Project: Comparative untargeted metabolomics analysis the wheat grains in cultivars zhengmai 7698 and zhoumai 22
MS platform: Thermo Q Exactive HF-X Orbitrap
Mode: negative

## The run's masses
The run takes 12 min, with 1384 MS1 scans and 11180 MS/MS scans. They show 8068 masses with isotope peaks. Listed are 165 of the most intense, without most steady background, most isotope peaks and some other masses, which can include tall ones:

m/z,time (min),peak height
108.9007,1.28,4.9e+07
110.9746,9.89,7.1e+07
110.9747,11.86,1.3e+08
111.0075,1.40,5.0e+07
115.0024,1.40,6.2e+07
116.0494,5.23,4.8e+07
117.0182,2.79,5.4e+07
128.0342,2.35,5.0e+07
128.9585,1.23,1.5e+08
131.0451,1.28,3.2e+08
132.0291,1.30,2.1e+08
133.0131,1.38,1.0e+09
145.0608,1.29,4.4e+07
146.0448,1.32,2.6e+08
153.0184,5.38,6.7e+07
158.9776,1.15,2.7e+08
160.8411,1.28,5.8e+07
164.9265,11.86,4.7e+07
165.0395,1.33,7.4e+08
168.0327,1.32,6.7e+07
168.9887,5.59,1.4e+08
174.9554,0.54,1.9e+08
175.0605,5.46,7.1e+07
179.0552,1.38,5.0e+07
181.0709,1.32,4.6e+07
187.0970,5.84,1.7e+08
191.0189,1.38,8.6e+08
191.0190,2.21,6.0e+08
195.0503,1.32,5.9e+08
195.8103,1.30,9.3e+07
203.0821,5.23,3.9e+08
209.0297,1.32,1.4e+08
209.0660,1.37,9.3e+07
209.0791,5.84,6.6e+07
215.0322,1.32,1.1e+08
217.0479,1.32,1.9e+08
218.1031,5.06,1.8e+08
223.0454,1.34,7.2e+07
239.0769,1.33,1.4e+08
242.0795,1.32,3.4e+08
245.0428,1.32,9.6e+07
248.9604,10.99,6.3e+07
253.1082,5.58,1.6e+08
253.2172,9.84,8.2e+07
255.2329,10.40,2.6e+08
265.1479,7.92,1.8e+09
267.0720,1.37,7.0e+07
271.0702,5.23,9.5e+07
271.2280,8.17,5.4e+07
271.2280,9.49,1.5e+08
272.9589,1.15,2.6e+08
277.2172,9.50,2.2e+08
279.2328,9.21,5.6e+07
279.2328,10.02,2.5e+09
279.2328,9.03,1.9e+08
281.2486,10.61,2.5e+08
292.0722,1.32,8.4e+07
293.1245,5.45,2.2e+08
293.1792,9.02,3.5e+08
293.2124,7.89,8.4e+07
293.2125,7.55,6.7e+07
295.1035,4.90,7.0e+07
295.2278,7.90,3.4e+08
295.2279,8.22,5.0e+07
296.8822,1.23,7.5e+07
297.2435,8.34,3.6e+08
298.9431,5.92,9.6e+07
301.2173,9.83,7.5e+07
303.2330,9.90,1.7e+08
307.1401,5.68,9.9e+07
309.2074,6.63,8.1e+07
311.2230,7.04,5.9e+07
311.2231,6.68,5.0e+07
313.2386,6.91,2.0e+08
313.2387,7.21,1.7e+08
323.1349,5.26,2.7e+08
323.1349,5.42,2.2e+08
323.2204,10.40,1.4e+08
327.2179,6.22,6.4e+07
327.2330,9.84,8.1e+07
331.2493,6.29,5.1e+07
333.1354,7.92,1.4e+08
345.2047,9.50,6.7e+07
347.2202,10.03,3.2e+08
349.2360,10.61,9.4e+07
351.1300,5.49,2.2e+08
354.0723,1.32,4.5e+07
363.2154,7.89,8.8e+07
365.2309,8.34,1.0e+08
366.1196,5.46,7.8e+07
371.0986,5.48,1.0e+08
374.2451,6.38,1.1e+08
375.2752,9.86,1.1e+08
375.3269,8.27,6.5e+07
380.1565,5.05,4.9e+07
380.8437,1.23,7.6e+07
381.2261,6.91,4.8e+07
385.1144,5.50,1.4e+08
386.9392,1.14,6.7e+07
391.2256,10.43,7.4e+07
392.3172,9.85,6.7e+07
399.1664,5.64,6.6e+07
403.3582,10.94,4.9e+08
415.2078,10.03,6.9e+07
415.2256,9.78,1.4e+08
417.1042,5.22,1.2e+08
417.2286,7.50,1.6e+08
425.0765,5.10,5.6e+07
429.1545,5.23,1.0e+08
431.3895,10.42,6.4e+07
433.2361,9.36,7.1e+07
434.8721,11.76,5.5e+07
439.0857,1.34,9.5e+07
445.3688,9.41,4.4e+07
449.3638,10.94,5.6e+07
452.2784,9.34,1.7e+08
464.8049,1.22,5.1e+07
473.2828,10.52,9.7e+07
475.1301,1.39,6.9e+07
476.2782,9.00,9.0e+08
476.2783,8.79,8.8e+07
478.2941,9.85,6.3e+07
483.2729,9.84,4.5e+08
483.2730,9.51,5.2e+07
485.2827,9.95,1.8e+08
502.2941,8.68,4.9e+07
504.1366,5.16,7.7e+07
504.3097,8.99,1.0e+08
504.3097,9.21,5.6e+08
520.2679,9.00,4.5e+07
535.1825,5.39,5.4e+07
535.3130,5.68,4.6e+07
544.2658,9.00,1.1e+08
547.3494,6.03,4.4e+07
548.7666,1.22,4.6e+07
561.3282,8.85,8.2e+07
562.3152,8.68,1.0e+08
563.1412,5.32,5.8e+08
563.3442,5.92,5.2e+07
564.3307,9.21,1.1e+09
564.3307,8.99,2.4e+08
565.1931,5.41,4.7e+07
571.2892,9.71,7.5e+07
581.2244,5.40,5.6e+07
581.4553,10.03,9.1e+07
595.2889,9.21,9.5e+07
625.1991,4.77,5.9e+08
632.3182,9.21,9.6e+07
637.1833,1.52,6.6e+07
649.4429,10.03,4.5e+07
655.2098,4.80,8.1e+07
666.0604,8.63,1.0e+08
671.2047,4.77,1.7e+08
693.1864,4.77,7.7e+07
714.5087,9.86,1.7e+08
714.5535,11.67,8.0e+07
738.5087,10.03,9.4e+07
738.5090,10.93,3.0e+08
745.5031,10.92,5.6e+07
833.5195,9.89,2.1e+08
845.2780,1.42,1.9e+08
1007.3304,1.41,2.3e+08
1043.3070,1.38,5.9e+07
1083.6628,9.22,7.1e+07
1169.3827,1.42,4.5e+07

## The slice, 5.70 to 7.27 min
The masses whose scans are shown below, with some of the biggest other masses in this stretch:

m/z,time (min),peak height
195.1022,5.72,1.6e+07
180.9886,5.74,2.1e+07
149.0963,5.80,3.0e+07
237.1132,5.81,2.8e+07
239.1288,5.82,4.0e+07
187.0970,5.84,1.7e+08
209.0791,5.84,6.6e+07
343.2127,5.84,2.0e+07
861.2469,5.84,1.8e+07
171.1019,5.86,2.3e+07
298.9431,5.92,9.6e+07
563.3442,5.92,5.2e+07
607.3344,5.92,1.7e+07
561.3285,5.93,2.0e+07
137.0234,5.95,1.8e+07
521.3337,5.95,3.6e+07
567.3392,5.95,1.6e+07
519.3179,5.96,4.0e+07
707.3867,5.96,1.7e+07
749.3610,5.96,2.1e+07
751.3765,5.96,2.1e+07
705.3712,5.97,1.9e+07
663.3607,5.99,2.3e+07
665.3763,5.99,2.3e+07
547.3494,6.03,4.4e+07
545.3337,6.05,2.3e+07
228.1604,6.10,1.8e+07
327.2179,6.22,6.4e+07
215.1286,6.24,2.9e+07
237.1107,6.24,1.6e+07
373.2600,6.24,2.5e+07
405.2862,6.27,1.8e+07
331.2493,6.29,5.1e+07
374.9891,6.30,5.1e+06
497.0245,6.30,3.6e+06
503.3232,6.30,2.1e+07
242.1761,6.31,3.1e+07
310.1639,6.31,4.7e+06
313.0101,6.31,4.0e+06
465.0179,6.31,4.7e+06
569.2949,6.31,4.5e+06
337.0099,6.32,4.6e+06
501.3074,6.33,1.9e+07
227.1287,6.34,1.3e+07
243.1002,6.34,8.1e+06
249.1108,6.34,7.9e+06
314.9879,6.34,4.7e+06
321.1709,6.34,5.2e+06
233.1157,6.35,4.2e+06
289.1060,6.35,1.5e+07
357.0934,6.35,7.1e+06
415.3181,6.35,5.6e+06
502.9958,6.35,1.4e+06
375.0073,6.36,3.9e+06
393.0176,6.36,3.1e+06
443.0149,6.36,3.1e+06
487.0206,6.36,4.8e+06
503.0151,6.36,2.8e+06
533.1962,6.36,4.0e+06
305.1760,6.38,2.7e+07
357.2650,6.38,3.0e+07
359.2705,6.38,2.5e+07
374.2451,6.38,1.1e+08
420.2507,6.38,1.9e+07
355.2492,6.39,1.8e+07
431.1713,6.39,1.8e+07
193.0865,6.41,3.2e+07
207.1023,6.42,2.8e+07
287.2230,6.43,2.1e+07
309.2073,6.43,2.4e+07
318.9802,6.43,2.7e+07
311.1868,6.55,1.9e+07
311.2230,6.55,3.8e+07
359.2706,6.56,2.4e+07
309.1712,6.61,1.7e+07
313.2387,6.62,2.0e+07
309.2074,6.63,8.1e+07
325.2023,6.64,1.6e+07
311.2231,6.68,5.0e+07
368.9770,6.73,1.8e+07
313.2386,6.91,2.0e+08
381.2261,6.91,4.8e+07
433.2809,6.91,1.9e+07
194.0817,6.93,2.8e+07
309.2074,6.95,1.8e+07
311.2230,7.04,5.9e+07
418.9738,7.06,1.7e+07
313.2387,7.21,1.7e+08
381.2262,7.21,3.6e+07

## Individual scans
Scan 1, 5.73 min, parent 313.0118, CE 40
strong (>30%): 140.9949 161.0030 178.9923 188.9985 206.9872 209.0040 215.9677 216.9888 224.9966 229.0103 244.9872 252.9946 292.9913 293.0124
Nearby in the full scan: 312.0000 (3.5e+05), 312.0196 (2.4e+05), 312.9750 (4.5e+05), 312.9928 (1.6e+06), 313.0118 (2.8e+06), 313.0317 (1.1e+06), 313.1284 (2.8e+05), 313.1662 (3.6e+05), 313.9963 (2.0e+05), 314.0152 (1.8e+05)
Likely metal adduct ion. The spectrum may be mixed.

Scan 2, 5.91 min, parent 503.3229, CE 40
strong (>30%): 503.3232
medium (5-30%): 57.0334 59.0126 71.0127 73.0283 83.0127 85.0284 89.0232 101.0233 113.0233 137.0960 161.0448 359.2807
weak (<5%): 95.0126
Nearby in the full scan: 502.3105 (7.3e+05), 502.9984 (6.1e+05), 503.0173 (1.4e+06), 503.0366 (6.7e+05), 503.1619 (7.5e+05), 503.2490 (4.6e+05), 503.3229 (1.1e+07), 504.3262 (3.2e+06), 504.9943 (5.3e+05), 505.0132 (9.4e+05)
No confident match or formula.

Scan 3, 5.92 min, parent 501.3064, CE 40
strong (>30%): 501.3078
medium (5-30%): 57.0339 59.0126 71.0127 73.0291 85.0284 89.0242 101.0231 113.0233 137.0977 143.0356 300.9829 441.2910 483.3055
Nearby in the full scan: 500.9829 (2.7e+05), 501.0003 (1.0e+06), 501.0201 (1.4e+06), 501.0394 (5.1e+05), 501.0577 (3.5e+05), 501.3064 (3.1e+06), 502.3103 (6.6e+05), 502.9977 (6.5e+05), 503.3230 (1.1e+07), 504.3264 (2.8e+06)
Unknown. The spectrum may be mixed.

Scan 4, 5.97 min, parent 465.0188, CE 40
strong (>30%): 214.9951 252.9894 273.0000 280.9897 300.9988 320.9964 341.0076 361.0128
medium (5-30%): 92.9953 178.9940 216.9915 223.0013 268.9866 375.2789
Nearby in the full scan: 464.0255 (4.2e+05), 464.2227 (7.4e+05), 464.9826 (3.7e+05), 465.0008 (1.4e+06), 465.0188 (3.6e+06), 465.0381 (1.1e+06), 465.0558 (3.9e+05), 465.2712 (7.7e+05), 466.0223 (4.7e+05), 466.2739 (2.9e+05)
No annotation. The spectrum may be mixed.

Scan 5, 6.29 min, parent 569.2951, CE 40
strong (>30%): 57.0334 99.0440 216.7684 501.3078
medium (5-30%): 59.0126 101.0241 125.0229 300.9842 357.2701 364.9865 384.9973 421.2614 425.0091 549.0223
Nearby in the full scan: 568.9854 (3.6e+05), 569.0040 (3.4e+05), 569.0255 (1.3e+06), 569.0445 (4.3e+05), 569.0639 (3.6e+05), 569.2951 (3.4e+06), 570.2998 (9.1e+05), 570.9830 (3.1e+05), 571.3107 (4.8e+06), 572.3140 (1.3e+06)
Ion formula probably C27H46NaO11-. This ion alone may not settle the call.

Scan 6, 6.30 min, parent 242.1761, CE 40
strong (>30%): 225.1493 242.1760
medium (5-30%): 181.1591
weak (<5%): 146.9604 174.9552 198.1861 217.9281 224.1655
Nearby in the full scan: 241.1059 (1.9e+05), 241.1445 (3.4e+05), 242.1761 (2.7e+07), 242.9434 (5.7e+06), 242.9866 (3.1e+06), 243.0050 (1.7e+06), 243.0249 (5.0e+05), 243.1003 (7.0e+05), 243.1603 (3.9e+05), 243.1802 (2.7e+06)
The ion is C13H24NO3-. A better scan would help confirm this.

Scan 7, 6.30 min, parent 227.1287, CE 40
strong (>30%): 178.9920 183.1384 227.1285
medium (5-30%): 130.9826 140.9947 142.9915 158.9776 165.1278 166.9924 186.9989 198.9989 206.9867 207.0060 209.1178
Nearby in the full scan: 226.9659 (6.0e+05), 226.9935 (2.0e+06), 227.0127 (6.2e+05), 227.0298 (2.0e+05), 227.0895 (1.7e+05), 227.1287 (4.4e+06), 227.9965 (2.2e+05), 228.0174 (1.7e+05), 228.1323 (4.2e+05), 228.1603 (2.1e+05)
Ion C12H19O4-, likely [M-H]- of C12H20O4; structure open.
Assigned peaks: 227.1285 C12H19O4- precursor; 209.1178 C12H17O3- (loss of H2O); 183.1384 C11H19O2- (loss of CO2); 165.1278 C11H17O- (loss of CH2O3)

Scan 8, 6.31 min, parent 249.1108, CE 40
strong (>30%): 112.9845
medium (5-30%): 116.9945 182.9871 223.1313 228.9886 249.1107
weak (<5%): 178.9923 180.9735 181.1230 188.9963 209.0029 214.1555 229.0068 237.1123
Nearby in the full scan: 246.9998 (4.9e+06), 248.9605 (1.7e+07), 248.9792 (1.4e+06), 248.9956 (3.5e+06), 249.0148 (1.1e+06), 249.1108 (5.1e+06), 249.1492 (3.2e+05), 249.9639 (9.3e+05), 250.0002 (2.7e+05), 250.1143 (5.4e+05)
Elutes with scan 7, and the two masses fit one molecule, C12H20O4, as [M-H]- there and [M+Na-2H]- here. The ion is then C12H18NaO4-.
Assigned peaks: 249.1107 C12H18NaO4- precursor; 112.9845 C2H2NaO4-

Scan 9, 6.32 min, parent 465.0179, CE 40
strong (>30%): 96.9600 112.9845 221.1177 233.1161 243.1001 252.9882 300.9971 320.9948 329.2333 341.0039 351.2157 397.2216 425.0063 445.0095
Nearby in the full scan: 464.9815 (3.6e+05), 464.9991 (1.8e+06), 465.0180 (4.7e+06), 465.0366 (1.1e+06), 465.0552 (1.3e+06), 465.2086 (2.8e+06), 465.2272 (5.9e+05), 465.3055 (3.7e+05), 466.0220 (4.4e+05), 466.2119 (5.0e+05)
Mass differences fit HF to 445.0095. The spectrum may be mixed.

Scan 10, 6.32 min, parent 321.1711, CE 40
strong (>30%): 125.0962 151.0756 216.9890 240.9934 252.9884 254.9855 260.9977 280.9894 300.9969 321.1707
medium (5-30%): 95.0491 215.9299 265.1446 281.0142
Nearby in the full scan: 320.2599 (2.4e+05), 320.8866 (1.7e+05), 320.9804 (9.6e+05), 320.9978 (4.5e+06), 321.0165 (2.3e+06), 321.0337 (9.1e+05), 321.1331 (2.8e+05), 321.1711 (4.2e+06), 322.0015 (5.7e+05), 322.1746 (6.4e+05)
Not annotated. The spectrum may be mixed.

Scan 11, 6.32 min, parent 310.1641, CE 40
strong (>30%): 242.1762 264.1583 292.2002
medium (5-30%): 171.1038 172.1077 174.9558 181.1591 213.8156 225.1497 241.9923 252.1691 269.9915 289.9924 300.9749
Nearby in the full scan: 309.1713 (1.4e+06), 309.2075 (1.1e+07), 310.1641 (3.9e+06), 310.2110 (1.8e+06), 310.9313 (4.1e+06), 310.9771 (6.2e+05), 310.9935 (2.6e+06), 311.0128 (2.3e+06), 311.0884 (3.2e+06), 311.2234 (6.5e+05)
Ion formula probably C14H25NNaO5-. This ion alone may not settle the call.

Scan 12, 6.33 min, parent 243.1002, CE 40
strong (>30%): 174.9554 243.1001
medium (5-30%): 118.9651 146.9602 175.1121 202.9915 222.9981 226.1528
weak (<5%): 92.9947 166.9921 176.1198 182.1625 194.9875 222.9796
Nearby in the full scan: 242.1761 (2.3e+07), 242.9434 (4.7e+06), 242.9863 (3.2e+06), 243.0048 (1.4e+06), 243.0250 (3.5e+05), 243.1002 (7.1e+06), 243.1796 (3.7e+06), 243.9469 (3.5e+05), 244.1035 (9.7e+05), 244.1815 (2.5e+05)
Ion formula probably C13H16NaO3-. This ion alone may not settle the call. The spectrum may be mixed.

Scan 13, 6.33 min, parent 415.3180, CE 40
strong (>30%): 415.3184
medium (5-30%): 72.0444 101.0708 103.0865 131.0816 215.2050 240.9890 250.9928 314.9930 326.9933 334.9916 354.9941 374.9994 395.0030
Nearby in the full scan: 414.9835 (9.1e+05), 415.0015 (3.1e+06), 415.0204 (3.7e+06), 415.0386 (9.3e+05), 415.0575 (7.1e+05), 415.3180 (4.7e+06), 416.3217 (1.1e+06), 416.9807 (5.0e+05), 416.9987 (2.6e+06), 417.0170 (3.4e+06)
No confident match or formula. The spectrum may be mixed.

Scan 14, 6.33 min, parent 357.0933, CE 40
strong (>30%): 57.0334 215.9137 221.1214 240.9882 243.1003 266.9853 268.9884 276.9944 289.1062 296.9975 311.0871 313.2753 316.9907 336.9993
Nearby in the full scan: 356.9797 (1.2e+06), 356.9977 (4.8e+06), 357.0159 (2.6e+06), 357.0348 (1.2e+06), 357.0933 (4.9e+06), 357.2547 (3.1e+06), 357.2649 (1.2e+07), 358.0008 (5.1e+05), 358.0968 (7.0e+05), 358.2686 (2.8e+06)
No annotation. The spectrum may be mixed.

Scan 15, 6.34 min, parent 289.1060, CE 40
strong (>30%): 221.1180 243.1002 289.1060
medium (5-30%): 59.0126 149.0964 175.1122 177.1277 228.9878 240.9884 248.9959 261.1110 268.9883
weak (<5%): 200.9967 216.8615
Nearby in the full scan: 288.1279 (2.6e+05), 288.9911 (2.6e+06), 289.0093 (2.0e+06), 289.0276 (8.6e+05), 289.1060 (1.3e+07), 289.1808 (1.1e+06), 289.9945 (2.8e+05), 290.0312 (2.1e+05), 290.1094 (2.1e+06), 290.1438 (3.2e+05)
Ion formula probably C16H17O5-.

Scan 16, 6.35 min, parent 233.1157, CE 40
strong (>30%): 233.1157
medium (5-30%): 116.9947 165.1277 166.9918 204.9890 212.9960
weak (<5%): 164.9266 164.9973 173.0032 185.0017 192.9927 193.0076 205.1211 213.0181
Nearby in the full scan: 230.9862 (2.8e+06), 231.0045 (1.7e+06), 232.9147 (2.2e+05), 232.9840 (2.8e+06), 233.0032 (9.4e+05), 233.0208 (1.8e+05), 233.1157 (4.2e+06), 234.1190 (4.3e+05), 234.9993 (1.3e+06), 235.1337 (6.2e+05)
Unknown.

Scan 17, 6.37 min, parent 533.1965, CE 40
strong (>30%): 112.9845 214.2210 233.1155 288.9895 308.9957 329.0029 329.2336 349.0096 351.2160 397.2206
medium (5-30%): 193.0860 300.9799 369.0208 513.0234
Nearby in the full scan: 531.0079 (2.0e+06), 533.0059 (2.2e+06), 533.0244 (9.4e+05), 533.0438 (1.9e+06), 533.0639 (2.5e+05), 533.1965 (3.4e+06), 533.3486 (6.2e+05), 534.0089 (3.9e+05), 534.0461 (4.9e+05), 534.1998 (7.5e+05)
Not annotated. The spectrum may be mixed.

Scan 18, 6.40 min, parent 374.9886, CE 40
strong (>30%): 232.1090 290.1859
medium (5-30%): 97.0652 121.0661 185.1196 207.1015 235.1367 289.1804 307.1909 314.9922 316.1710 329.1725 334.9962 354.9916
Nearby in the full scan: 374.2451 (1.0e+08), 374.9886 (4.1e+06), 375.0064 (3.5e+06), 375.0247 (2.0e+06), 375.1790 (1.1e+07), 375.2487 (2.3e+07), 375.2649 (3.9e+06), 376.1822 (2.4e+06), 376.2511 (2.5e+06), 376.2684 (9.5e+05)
No annotation. The spectrum may be mixed.

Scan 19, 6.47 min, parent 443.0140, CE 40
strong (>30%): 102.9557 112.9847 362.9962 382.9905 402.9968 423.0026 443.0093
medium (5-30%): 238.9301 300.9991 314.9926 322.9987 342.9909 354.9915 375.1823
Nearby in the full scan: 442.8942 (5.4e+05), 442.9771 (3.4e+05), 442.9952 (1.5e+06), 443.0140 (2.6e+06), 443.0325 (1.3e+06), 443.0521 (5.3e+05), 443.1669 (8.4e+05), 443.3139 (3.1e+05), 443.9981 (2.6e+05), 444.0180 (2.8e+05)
Mass differences fit C2H4O2 to 382.9905. The spectrum may be mixed.

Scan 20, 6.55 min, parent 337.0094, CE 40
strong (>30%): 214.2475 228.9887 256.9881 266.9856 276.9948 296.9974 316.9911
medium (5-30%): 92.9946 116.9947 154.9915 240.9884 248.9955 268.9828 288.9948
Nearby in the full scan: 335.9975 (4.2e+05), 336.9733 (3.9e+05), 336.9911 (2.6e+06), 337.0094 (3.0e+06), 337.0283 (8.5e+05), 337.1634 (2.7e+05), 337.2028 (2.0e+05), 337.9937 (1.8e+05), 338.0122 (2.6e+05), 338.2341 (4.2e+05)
Likely metal adduct ion. The spectrum may be mixed.

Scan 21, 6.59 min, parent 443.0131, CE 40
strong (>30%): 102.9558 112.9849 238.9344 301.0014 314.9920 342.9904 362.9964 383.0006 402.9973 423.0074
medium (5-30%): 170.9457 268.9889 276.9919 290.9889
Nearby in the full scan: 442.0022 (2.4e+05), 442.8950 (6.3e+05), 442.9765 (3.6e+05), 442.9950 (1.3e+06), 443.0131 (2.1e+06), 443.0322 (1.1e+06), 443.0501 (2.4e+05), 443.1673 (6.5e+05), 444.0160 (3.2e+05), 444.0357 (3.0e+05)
Unknown. The spectrum may be mixed.

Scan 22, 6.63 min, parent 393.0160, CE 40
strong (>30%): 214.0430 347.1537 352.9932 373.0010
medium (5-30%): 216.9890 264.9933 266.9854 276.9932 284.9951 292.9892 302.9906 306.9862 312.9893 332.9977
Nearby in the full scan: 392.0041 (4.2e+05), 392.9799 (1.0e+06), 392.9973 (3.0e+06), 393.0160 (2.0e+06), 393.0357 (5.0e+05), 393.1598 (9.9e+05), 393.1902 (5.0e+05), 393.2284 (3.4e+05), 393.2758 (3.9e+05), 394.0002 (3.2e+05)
Likely metal adduct ion. The spectrum may be mixed.

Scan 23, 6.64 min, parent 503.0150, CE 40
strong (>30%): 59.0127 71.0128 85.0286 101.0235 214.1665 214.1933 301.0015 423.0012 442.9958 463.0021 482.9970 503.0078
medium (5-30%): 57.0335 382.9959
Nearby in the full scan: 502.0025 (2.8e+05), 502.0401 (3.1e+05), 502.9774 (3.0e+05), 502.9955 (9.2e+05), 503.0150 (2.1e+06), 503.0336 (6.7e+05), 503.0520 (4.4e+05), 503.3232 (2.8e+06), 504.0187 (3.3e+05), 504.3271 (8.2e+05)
Unknown. The spectrum may be mixed.

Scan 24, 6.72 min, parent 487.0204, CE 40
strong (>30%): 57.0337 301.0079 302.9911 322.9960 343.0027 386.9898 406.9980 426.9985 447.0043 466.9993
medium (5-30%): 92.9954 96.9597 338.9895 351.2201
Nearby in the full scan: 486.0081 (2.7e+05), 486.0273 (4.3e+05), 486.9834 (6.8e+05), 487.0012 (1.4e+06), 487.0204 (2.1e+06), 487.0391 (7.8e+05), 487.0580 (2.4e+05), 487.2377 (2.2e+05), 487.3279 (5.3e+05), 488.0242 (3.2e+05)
Unassigned. The spectrum may be mixed.

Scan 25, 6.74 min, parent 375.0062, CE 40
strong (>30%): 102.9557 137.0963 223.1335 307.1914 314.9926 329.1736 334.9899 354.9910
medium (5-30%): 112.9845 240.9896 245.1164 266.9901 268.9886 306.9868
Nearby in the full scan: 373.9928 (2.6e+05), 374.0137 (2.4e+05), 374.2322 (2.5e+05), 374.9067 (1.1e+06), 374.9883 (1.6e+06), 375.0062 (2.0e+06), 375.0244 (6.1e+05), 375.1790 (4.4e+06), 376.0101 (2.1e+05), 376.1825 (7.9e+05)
Not annotated. The spectrum may be mixed.

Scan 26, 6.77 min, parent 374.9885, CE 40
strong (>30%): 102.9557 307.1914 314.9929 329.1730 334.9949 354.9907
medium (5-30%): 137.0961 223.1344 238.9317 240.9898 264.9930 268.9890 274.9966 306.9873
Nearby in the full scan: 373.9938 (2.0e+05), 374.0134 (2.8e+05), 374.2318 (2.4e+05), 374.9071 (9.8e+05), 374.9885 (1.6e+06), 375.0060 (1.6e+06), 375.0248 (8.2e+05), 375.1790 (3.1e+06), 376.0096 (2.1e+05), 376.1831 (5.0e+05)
Unknown. The spectrum may be mixed.

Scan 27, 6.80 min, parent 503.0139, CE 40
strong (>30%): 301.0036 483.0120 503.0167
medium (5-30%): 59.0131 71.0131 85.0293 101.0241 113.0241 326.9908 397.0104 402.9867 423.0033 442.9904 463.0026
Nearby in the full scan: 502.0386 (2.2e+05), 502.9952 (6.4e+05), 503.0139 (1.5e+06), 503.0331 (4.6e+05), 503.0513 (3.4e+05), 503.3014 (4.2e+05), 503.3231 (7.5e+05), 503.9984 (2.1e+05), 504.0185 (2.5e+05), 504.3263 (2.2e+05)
Mass differences fit C2H4O2 to 442.9904. The spectrum may be mixed.

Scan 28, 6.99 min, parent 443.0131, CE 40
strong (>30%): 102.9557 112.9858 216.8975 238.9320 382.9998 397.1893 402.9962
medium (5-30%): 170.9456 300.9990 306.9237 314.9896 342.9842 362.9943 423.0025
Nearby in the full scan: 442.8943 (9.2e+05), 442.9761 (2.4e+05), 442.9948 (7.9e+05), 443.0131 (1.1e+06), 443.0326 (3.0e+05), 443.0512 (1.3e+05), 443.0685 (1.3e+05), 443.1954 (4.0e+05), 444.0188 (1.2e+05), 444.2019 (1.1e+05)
Likely inorganic or metal-containing ion. A better scan would help confirm this. The spectrum may be mixed.

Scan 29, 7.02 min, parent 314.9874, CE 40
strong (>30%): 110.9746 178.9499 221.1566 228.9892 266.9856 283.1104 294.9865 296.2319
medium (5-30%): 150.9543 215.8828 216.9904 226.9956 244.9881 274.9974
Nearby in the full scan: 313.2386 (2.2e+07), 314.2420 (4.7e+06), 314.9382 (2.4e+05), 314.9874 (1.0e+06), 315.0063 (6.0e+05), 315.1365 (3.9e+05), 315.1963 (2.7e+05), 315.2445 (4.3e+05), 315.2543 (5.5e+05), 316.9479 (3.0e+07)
Ion formula probably C9H3F7NaO3-. This ion alone may not settle the call. The spectrum may be mixed.

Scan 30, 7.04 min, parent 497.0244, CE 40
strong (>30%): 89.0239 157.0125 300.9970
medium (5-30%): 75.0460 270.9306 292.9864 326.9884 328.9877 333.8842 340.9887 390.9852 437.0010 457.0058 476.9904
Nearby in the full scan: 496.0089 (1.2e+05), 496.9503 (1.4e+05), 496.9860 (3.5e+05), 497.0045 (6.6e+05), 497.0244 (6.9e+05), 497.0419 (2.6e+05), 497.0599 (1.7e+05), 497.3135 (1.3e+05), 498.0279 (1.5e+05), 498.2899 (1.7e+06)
No annotation. The spectrum may be mixed.

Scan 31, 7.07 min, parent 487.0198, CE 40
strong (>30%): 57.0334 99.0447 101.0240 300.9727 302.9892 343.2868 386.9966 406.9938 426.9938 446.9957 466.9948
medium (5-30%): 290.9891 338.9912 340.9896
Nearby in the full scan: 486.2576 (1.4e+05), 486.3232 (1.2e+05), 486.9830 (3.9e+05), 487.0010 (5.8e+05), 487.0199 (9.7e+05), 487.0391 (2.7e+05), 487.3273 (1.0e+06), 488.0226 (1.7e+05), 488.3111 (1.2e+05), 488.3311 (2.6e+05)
Not annotated. The spectrum may be mixed.

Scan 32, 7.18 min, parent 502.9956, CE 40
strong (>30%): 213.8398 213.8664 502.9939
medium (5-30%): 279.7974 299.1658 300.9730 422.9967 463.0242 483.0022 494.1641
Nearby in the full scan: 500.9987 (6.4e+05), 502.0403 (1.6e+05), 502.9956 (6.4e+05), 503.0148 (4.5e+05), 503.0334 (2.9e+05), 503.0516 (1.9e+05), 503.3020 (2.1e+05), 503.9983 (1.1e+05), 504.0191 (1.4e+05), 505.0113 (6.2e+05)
Ion formula probably C15H11F7N2NaO4S2-. This ion alone may not settle the call. Some main peaks are unassigned, so the spectrum may be mixed. The spectrum may be mixed.

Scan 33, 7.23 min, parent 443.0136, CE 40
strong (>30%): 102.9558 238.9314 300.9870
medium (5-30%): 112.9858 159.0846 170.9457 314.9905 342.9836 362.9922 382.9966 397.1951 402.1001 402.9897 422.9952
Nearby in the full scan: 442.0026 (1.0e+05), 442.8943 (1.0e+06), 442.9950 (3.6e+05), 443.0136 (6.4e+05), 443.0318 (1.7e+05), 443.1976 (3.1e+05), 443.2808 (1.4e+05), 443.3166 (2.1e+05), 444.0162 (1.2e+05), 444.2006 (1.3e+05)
Likely inorganic or metal-containing ion. The spectrum may be mixed.

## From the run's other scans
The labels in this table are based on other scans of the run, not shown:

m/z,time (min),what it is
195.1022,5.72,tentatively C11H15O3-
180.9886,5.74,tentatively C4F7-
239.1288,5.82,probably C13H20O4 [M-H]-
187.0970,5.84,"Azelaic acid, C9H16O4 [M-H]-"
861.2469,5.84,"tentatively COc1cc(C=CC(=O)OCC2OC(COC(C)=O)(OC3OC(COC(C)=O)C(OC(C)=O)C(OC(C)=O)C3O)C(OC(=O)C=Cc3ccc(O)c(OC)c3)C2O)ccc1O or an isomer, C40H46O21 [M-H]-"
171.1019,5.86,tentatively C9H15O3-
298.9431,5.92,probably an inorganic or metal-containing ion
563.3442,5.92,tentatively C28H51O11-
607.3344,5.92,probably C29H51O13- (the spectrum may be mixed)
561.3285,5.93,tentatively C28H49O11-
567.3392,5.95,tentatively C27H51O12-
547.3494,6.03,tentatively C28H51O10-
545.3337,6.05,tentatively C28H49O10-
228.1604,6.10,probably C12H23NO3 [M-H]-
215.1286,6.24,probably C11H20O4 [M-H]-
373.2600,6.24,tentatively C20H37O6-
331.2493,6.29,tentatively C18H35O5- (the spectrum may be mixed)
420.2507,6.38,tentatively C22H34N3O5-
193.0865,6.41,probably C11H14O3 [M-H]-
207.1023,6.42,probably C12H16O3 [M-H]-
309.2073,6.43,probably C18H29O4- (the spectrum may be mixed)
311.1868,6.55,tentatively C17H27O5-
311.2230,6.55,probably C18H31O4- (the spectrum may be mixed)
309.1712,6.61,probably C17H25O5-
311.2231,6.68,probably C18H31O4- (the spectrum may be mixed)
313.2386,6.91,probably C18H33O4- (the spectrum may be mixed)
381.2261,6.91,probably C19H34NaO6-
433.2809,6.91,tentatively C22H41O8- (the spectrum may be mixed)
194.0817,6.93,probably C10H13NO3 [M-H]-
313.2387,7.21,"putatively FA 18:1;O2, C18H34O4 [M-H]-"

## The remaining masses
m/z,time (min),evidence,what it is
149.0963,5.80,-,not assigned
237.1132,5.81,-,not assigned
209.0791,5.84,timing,probably [M+Na-2H]- of the molecule that gives 187.0970 (Azelaic acid)
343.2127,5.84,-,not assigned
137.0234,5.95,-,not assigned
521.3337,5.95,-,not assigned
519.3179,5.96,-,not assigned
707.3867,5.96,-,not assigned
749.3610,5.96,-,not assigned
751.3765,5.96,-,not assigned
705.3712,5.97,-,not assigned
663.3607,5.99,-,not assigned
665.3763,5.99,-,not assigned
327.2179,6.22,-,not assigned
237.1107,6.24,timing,probably [M+Na-2H]- of the molecule that gives 215.1286 (C11H20O4)
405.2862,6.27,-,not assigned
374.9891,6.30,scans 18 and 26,not assigned
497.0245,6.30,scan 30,not assigned
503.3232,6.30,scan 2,not assigned
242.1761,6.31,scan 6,probably C13H24NO3-
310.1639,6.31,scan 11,tentatively C14H25NNaO5-
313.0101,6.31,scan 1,probably a metal adduct ion
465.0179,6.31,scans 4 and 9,not assigned
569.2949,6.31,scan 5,tentatively C27H46NaO11-
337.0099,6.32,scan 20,probably a metal adduct ion
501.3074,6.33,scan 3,not assigned
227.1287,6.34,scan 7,probably C12H20O4 [M-H]-
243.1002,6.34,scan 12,tentatively C13H16NaO3- (the spectrum may be mixed)
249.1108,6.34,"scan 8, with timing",probably [M+Na-2H]- of the molecule that gives 227.1287 (C12H20O4)
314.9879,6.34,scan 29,tentatively C9H3F7NaO3- (the spectrum may be mixed)
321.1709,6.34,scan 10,not assigned
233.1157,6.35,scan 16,not assigned
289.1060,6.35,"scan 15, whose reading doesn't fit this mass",not assigned
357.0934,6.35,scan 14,not assigned
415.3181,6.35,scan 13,not assigned
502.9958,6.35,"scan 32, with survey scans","probably an isotope peak of 500.9997, and not the ion that its scan alone suggests"
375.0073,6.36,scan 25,not assigned
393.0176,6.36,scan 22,probably a metal adduct ion
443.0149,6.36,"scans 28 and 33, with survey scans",probably an isotope peak of 441.0181
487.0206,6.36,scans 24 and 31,not assigned
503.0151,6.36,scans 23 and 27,not assigned
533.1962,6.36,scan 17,not assigned
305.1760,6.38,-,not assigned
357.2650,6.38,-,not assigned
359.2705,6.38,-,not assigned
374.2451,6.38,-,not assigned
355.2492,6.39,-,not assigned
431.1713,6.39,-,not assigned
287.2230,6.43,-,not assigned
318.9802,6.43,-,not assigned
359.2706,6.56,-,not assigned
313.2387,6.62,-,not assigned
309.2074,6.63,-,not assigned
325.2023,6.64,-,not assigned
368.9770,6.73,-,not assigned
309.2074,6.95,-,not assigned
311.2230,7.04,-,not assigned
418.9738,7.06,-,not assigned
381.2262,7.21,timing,probably [M-H+HCOONa]- of the molecule that gives 313.2387 (putatively FA 18:1;O2)

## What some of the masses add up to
- At 5.84 min, 2 masses probably come from one molecule, Azelaic acid (C9H16O4): 187.0970 [M-H]- and 209.0791 [M+Na-2H]-.
- At 6.24 min, 2 masses probably come from one molecule, C11H20O4: 215.1286 [M-H]- and 237.1107 [M+Na-2H]-.
- At 6.34 min, 2 masses probably come from one molecule, C12H20O4: 227.1287 [M-H]- and 249.1108 [M+Na-2H]-.
- At 7.21 min, 2 masses probably come from one molecule, putatively FA 18:1;O2 (C18H34O4): 313.2387 [M-H]- and 381.2262 [M-H+HCOONa]-.